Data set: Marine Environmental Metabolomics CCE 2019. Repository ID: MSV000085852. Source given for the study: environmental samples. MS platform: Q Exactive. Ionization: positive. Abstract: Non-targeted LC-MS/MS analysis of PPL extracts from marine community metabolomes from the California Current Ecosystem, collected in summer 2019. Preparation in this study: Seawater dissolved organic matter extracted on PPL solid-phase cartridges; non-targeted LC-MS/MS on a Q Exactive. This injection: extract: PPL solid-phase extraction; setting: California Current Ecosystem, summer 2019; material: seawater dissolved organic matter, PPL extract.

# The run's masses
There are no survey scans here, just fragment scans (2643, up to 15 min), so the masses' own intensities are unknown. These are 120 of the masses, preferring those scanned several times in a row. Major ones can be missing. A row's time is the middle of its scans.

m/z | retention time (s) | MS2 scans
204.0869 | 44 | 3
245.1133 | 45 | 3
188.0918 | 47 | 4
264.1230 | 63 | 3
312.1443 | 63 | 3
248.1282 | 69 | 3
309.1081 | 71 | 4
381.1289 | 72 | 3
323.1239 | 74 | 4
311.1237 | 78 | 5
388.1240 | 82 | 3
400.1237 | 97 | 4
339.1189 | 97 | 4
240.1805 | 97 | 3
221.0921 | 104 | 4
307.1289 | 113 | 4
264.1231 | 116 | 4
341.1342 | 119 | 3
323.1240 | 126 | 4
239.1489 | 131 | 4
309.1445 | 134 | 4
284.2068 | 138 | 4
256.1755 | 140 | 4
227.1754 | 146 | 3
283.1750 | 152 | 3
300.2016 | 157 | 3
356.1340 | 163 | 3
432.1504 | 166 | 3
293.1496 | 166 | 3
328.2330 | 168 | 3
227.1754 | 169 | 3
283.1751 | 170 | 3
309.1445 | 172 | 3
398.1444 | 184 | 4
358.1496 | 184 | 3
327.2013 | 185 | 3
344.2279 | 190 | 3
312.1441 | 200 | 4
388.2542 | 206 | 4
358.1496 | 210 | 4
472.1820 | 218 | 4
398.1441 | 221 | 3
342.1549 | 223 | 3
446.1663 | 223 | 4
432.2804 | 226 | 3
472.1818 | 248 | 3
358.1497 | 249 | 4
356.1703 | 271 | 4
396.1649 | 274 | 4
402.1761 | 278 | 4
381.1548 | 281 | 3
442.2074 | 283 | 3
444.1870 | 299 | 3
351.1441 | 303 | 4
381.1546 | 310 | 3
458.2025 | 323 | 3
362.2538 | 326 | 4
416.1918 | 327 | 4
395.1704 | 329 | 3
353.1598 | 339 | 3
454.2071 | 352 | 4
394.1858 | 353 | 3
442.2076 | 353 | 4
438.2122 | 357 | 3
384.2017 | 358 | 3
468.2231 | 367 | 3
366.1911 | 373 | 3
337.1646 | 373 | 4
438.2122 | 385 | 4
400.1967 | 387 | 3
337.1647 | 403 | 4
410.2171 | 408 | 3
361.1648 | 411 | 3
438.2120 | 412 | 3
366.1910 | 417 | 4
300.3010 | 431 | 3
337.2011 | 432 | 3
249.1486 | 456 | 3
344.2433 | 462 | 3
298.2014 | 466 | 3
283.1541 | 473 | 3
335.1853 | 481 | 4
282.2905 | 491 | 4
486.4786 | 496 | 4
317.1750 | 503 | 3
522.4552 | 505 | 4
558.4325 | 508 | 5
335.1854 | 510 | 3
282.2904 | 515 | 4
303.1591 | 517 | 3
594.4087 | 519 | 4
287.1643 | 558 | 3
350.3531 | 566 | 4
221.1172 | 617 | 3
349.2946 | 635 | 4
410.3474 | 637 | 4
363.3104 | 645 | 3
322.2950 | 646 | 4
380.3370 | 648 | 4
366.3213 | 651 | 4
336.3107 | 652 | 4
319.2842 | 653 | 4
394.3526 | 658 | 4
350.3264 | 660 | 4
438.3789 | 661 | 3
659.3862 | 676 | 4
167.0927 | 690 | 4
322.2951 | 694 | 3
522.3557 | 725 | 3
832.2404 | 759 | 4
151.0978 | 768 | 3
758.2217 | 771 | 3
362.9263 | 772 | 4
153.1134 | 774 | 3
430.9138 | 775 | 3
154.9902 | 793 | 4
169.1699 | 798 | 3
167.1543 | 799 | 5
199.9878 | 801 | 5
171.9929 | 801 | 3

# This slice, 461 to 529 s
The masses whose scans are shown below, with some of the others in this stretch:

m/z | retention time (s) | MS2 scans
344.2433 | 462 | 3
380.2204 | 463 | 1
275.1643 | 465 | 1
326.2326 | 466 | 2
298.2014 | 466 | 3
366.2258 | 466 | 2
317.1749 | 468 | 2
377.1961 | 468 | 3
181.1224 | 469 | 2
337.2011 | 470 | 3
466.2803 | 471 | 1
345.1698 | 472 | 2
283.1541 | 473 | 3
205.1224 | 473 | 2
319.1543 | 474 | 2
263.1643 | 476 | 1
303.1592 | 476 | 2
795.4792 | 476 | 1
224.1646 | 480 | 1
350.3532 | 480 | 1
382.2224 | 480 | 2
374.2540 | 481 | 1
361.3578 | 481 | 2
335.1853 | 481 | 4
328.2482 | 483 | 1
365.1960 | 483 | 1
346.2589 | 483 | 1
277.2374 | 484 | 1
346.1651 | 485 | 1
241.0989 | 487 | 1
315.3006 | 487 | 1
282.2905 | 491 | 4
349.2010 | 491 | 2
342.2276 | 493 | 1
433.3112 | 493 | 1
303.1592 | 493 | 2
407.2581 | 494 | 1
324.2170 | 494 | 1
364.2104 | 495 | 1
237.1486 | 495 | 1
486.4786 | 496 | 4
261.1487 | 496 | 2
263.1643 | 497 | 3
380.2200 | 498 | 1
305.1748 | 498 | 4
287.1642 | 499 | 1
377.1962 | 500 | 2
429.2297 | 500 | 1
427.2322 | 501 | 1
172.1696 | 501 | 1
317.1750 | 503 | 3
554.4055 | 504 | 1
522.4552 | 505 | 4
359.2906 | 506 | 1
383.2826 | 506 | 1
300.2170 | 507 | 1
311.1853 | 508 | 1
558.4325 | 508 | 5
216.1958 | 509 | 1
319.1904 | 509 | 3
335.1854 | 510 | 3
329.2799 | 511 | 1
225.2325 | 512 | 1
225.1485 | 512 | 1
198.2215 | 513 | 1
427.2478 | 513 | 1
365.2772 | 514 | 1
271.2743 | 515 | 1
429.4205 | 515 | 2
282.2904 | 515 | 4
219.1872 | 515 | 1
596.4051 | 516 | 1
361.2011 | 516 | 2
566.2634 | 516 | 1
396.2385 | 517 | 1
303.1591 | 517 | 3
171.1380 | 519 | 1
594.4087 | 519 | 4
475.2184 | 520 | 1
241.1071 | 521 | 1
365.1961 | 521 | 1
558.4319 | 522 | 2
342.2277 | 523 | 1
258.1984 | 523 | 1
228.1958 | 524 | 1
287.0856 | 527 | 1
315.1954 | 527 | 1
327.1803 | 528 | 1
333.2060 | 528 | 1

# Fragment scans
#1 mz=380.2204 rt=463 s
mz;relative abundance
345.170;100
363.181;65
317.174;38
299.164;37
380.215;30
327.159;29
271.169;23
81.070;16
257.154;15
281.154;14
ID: Small ions: 81.070 C6H9+.

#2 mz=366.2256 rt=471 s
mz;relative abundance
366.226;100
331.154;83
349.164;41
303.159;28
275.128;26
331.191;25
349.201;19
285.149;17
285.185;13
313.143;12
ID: The ion is C18H33NNaO5+. This ion alone may not settle the call.

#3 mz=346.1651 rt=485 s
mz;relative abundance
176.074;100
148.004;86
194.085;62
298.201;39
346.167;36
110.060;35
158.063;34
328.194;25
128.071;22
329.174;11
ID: Best ion formula, uncertain: C19H24NO5+. The call may need more than this one scan. Much of the strong signal is not assigned to this ion.

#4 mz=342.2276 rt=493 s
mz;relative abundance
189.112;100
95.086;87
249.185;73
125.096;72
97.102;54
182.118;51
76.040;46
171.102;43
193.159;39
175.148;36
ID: Tentatively the lipid FA 16:2;O2 amide of glycine (C18H31NO5, [M+H]+). Confidence 0.55.
Annotated peaks:
  m/z 76.040 C2H6NO2+
  m/z 95.086 C7H11+
  m/z 97.102 C7H13+
  m/z 125.096 C8H13O+
  m/z 171.102 C9H15O3+
  m/z 175.148 C13H19+
  m/z 182.118 C10H16NO2+
  m/z 189.112 C9H17O4+
  m/z 193.159 C13H21O+
  m/z 249.185 C16H25O2+

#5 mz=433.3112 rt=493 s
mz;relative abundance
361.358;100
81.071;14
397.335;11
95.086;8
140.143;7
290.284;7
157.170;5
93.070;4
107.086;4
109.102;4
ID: Mass differences fit HCl to 397.335. Small ions: 140.143 C9H18N+, 95.086 C7H11+, 81.071 C6H9+.

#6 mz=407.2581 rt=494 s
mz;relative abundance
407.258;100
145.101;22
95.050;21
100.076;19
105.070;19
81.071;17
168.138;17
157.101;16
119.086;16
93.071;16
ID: Best ion formula, uncertain: C27H35O3+. Confidence 0.84.
Annotated peaks:
  m/z 81.071 C6H9+
  m/z 93.071 C7H9+
  m/z 95.050 C6H7O+
  m/z 105.070 C8H9+
  m/z 119.086 C9H11+
  m/z 145.101 C11H13+
  m/z 157.101 C12H13+
  m/z 407.258 C27H35O3+ precursor

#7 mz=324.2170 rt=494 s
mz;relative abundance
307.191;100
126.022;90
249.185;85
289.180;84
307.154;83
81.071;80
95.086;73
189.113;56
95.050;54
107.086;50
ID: Elutes with scan 4, and the two masses fit one molecule, C18H31NO5, as [M+H]+ there and [M+H-H2O]+ here. That would make the ion C18H30NO4+.
Annotated peaks:
  m/z 81.071 C6H9+
  m/z 95.050 C6H7O+
  m/z 95.086 C7H11+
  m/z 107.086 C8H11+
  m/z 189.113 C9H17O4+
  m/z 249.185 C16H25O2+
  m/z 289.180 C18H25O3+
  m/z 307.191 C18H27O4+

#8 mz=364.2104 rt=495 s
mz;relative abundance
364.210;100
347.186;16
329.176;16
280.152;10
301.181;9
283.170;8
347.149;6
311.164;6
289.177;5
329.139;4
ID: Appears at about the same time as scan 4, and together they fit one molecule, C18H31NO5, as [M+H]+ there and [M+Na]+ here. Without that clue: Mass differences fit H2O + NH3 to 329.176.

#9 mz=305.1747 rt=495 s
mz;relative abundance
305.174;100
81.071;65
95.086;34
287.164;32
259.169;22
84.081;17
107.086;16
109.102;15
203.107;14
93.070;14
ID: Mass differences fit CH2O2 to 259.169. Small ions: 109.102 C8H13+, 107.086 C8H11+, 95.086 C7H11+, 93.070 C7H9+, 84.081 C5H10N+, 81.071 C6H9+.

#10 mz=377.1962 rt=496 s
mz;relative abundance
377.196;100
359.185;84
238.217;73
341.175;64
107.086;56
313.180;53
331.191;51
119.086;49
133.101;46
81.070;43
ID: Ion C21H29O6+, likely [M+H]+ of C21H28O6; structure open. Confidence 0.87. Class: Prenol lipids.
Annotated peaks:
  m/z 81.070 C6H9+
  m/z 107.086 C8H11+
  m/z 119.086 C9H11+
  m/z 133.101 C10H13+
  m/z 313.180 C20H25O3+
  m/z 331.191 C20H27O4+
  m/z 341.175 C21H25O4+
  m/z 377.196 C21H29O6+ precursor

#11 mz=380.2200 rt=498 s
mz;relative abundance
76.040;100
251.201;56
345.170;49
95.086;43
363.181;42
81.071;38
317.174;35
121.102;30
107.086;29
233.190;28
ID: Small ions: 121.102 C9H13+, 107.086 C8H11+, 95.086 C7H11+, 81.071 C6H9+, 76.040 C2H6NO2+.

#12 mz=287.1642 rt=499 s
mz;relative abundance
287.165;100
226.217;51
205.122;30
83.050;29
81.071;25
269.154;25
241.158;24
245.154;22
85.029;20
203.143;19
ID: Mass differences fit H2O to 269.154, C2H2O to 245.154, CH2O2 to 241.158. Small ions: 85.029 C4H5O2+, 83.050 C5H7O+, 81.071 C6H9+.

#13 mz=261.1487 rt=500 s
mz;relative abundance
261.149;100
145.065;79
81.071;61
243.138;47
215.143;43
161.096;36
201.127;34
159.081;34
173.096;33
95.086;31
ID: Mass differences fit H2O to 243.138, CH2O2 to 215.143, C2H4O2 to 201.127. Small ions: 173.096 C12H13O+, 161.096 C11H13O+, 159.081 C11H11O+, 145.065 C10H9O+, 95.086 C7H11+, 81.071 C6H9+.

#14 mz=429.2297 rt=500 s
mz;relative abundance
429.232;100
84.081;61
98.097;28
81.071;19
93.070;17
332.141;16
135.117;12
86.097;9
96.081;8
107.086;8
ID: Candidate ion formulas, none certain: C26H29N4O2+, score 0.11. Small ions: 135.117 C10H15+, 107.086 C8H11+, 98.097 C6H12N+, 96.081 C6H10N+, 93.070 C7H9+, 86.097 C5H12N+, 84.081 C5H10N+, 81.071 C6H9+.

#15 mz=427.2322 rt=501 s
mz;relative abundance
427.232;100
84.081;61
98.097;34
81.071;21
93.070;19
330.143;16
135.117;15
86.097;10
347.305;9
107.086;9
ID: Small ions: 135.117 C10H15+, 107.086 C8H11+, 98.097 C6H12N+, 93.070 C7H9+, 86.097 C5H12N+, 84.081 C5H10N+, 81.071 C6H9+.

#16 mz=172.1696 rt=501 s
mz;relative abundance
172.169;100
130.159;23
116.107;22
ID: Ion C10H22NO+, likely [M+H]+ of C10H21NO; structure open. Confidence 0.99.
Annotated peaks:
  m/z 116.107 C6H14NO+
  m/z 130.159 C8H20N+
  m/z 172.169 C10H22NO+ precursor
Chance of each structure for C10H21NO [M+H]+:
  N,N-Dibutylacetamide, CCCCN(CCCC)C(C)=O 0.39
  other 0.61

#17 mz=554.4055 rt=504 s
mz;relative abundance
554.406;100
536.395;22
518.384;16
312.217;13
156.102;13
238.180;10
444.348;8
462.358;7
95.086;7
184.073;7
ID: Small ions: 156.102 C8H14NO2+, 95.086 C7H11+.

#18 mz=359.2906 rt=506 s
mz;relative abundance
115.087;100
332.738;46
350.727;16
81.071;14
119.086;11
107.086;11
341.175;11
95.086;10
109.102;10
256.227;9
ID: Small ions: 119.086 C9H11+, 115.087 C5H11N2O+, 109.102 C8H13+, 107.086 C8H11+, 95.086 C7H11+, 81.071 C6H9+.

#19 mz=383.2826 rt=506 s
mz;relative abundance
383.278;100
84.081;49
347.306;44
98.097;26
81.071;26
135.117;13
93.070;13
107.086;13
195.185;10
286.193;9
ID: Mass differences fit HCl to 347.306. Small ions: 135.117 C10H15+, 107.086 C8H11+, 98.097 C6H12N+, 93.070 C7H9+, 84.081 C5H10N+, 81.071 C6H9+.

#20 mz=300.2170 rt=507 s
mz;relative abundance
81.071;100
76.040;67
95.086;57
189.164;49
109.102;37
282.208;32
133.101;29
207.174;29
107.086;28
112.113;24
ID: Tentatively the lipid FA 14:1;O amide of glycine (C16H29NO4, [M+H]+). Confidence 0.53.
Annotated peaks:
  m/z 76.040 C2H6NO2+
  m/z 81.071 C6H9+
  m/z 95.086 C7H11+
  m/z 107.086 C8H11+
  m/z 109.102 C8H13+
  m/z 112.113 C7H14N+
  m/z 133.101 C10H13+
  m/z 189.164 C14H21+
  m/z 207.174 C14H23O+

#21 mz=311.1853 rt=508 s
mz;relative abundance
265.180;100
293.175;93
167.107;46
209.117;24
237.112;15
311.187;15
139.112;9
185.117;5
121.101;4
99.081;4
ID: Ion C17H27O5+, likely [M+H]+ of C17H26O5; structure open. Confidence 0.84.
Annotated peaks:
  m/z 121.101 C9H13+
  m/z 139.112 C9H15O+
  m/z 167.107 C10H15O2+
  m/z 185.117 C10H17O3+
  m/z 209.117 C12H17O3+
  m/z 237.112 C13H17O4+
  m/z 265.180 C16H25O3+
  m/z 293.175 C17H25O4+
  m/z 311.187 C17H27O5+ precursor

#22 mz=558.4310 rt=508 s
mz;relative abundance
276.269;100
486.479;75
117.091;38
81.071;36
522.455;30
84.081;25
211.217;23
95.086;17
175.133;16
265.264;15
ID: Small ions: 117.091 C6H13O2+, 95.086 C7H11+, 84.081 C5H10N+, 81.071 C6H9+.

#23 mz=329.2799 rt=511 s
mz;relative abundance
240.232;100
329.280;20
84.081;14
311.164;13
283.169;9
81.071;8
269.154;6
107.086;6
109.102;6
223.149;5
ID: Ion C18H37N2O3+, likely [M+H]+ of C18H36N2O3; structure open. Confidence 0.83.
Annotated peaks:
  m/z 81.071 C6H9+
  m/z 84.081 C5H10N+
  m/z 107.086 C8H11+
  m/z 109.102 C8H13+
  m/z 240.232 C15H30NO+
  m/z 329.280 C18H37N2O3+ precursor

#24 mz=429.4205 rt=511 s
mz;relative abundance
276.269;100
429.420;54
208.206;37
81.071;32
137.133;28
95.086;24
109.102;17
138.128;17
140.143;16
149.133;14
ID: Tentatively CC(C)=CCNCCCCN(CC=C(C)C)CC1C(C)=CCC2C(C)(C)CCCC12C or a related isomer (C29H52N2, [M+H]+). Confidence 0.51.
Annotated peaks:
  m/z 81.071 C6H9+
  m/z 95.086 C7H11+
  m/z 109.102 C8H13+
  m/z 137.133 C10H17+
  m/z 138.128 C9H16N+
  m/z 140.143 C9H18N+
  m/z 149.133 C11H17+
  m/z 208.206 C14H26N+
  m/z 276.269 C19H34N+
  m/z 429.420 C29H53N2+ precursor
Chance of each structure for C29H52N2 [M+H]+:
  CC(C)=CCNCCCCN(CC=C(C)C)CC1C(C)=CCC2C(C)(C)CCCC12C 0.19
  CC(C)=CCCC(C)=CCCC(C)=CCNCCCCNCC=C(C)CCC=C(C)C (in silico) 0.10
  other 0.71

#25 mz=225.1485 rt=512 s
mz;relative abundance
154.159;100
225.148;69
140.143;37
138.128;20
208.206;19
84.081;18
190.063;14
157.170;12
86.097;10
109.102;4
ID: Small ions: 86.097 C5H12N+.

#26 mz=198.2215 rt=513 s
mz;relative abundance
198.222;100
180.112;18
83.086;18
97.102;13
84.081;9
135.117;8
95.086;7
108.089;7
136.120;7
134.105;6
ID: The ion is C13H28N+.

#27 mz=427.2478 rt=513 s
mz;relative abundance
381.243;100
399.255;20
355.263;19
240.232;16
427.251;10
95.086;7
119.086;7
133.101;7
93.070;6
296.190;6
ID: Best ion formula, uncertain: C26H35O5+. A better scan would help confirm this. Confidence 0.87.
Annotated peaks:
  m/z 93.070 C7H9+
  m/z 95.086 C7H11+
  m/z 119.086 C9H11+
  m/z 133.101 C10H13+
  m/z 355.263 C24H35O2+
  m/z 381.243 C25H33O3+
  m/z 399.255 C25H35O4+
  m/z 427.251 C26H35O5+ precursor

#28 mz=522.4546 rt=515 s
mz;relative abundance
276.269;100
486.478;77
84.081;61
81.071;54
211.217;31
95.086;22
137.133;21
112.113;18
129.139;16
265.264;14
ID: Mass differences fit HCl to 486.478. Small ions: 137.133 C10H17+, 129.139 C7H17N2+, 112.113 C7H14N+, 95.086 C7H11+, 84.081 C5H10N+, 81.071 C6H9+.

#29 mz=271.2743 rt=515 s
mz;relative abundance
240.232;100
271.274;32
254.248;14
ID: Tentatively N-[3-(methylamino)propyl]dodecanamide, CCCCCCCCCCCC(=O)NCCCNC or a related isomer (C16H34N2O, [M+H]+). Confidence 0.67.
Annotated peaks:
  m/z 240.232 C15H30NO+
  m/z 254.248 C16H32NO+
  m/z 271.274 C16H35N2O+ precursor

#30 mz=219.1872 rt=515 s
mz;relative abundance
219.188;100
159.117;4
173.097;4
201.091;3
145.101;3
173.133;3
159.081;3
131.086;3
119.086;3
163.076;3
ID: Small ions: 173.133 C13H17+, 159.117 C12H15+, 145.101 C11H13+, 131.086 C10H11+, 119.086 C9H11+.

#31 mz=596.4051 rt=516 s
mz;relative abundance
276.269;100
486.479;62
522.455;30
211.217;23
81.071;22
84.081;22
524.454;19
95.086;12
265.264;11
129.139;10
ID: Small ions: 129.139 C7H17N2+, 95.086 C7H11+, 84.081 C5H10N+, 81.071 C6H9+.

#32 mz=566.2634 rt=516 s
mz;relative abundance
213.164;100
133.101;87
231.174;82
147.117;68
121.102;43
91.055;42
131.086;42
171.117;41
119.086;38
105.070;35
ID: Tentatively the lipid SQMG 16:4 (C25H40O11S, [M+NH4]+). Confidence 0.56.
Annotated peaks:
  m/z 91.055 C7H7+
  m/z 105.070 C8H9+
  m/z 119.086 C9H11+
  m/z 121.102 C9H13+
  m/z 131.086 C10H11+
  m/z 133.101 C10H13+
  m/z 147.117 C11H15+
  m/z 171.117 C13H15+
  m/z 213.164 C16H21+
  m/z 231.174 C16H23O+

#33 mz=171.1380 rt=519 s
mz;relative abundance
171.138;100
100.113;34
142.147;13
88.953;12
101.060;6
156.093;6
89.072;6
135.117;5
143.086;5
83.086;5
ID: Ion C10H19O2+, likely [M+H]+ of C10H18O2; structure open.

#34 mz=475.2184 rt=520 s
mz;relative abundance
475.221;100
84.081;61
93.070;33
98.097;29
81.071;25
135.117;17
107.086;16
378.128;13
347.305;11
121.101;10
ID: Candidate ion formulas, none certain: C23H31N4O7+, score 0.13. Small ions: 135.117 C10H15+, 121.101 C9H13+, 107.086 C8H11+, 98.097 C6H12N+, 93.070 C7H9+, 84.081 C5H10N+, 81.071 C6H9+.

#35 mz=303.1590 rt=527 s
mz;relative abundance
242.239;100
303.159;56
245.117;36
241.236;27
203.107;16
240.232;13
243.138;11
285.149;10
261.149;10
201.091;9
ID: Best ion formula, uncertain: C18H23O4+.

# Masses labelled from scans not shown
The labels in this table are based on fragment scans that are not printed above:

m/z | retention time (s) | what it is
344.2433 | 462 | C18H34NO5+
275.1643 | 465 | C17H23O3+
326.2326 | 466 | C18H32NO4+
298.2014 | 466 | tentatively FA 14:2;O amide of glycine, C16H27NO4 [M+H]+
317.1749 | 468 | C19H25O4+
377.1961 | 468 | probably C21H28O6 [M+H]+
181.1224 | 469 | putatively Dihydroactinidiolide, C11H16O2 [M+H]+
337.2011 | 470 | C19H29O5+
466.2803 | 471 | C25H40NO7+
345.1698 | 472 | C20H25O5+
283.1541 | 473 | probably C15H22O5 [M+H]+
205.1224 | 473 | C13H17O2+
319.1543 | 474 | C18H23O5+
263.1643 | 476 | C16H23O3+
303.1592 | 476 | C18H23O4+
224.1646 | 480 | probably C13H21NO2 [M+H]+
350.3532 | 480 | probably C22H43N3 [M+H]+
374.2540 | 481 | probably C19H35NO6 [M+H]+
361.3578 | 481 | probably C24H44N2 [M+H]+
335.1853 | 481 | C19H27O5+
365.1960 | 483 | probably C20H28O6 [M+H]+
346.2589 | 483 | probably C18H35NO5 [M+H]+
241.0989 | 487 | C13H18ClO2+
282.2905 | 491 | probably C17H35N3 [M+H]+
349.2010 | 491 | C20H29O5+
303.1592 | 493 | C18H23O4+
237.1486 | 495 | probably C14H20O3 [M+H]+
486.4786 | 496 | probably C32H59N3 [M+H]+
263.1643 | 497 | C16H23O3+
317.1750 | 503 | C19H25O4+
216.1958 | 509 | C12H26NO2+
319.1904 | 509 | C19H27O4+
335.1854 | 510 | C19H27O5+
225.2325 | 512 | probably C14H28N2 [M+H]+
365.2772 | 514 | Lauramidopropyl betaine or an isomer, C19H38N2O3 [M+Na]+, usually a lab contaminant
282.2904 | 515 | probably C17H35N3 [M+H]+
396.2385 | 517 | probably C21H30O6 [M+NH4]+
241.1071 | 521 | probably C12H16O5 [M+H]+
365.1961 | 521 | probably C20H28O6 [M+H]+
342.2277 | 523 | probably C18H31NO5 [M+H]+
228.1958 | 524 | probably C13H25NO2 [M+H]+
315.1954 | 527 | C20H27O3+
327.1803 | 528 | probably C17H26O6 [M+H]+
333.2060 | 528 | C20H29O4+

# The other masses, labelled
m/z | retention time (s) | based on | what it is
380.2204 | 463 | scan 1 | not assigned
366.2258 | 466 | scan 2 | probably C18H33NNaO5+
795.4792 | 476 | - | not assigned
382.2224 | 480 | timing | probably [M+NH4]+ of the molecule that gives 365.1960 (C20H28O6)
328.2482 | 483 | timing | probably [M+H-H2O]+ of the molecule that gives 346.2589 (C18H35NO5)
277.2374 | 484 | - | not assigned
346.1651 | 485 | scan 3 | tentatively C19H24NO5+ (the spectrum may be mixed)
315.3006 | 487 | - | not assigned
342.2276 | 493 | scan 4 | tentatively FA 16:2;O2 amide of glycine, C18H31NO5 [M+H]+
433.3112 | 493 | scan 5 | not assigned
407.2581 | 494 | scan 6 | tentatively C27H35O3+
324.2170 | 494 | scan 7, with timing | probably [M+H-H2O]+ of the molecule that gives 342.2276 (tentatively FA 16:2;O2 amide of glycine)
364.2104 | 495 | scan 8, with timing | probably [M+Na]+ of the molecule that gives 342.2276 (tentatively FA 16:2;O2 amide of glycine)
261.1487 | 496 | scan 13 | not assigned
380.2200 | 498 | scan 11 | not assigned
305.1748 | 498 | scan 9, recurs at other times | not assigned (perhaps background, or a peak's tail)
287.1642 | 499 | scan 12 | not assigned
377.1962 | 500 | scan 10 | probably C21H28O6 [M+H]+
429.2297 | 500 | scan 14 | not assigned
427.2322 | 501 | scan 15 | not assigned
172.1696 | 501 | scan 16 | probably C10H21NO [M+H]+
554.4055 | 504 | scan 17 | not assigned
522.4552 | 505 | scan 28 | not assigned
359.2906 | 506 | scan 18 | not assigned
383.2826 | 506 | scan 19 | not assigned
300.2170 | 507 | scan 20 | tentatively FA 14:1;O amide of glycine, C16H29NO4 [M+H]+
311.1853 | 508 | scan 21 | probably C17H26O5 [M+H]+
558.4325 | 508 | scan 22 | not assigned
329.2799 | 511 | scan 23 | probably C18H36N2O3 [M+H]+
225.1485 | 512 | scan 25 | not assigned
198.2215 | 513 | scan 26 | probably C13H28N+
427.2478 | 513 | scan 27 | tentatively C26H35O5+
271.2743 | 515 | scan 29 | tentatively N-[3-(methylamino)propyl]dodecanamide or an isomer, C16H34N2O [M+H]+, usually a lab contaminant
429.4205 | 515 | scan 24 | tentatively CC(C)=CCNCCCCN(CC=C(C)C)CC1C(C)=CCC2C(C)(C)CCCC12C or an isomer, C29H52N2 [M+H]+
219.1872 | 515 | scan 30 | not assigned
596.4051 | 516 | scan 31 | not assigned
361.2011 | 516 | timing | probably [M+H-H2O]+ of the molecule that gives 396.2385 (C21H30O6)
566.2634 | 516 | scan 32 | tentatively SQMG 16:4, C25H40O11S [M+NH4]+
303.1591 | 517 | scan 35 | tentatively C18H23O4+
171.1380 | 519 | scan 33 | probably C10H18O2 [M+H]+
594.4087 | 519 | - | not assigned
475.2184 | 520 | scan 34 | not assigned
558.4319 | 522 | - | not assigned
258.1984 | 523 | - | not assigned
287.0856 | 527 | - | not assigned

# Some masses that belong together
- At 483 s, 2 masses probably come from one molecule, C20H28O6: 365.1960 [M+H]+ and 382.2224 [M+NH4]+.
- At 483 s, 2 masses probably come from one molecule, C18H35NO5: 346.2589 [M+H]+ and 328.2482 [M+H-H2O]+.
- At 493 s, 3 masses probably come from one molecule, tentatively FA 16:2;O2 amide of glycine (C18H31NO5): 342.2276 [M+H]+, 364.2104 [M+Na]+ and 324.2170 [M+H-H2O]+.
- At 517 s, 2 masses probably come from one molecule, C21H30O6: 396.2385 [M+NH4]+ and 361.2011 [M+H-H2O]+.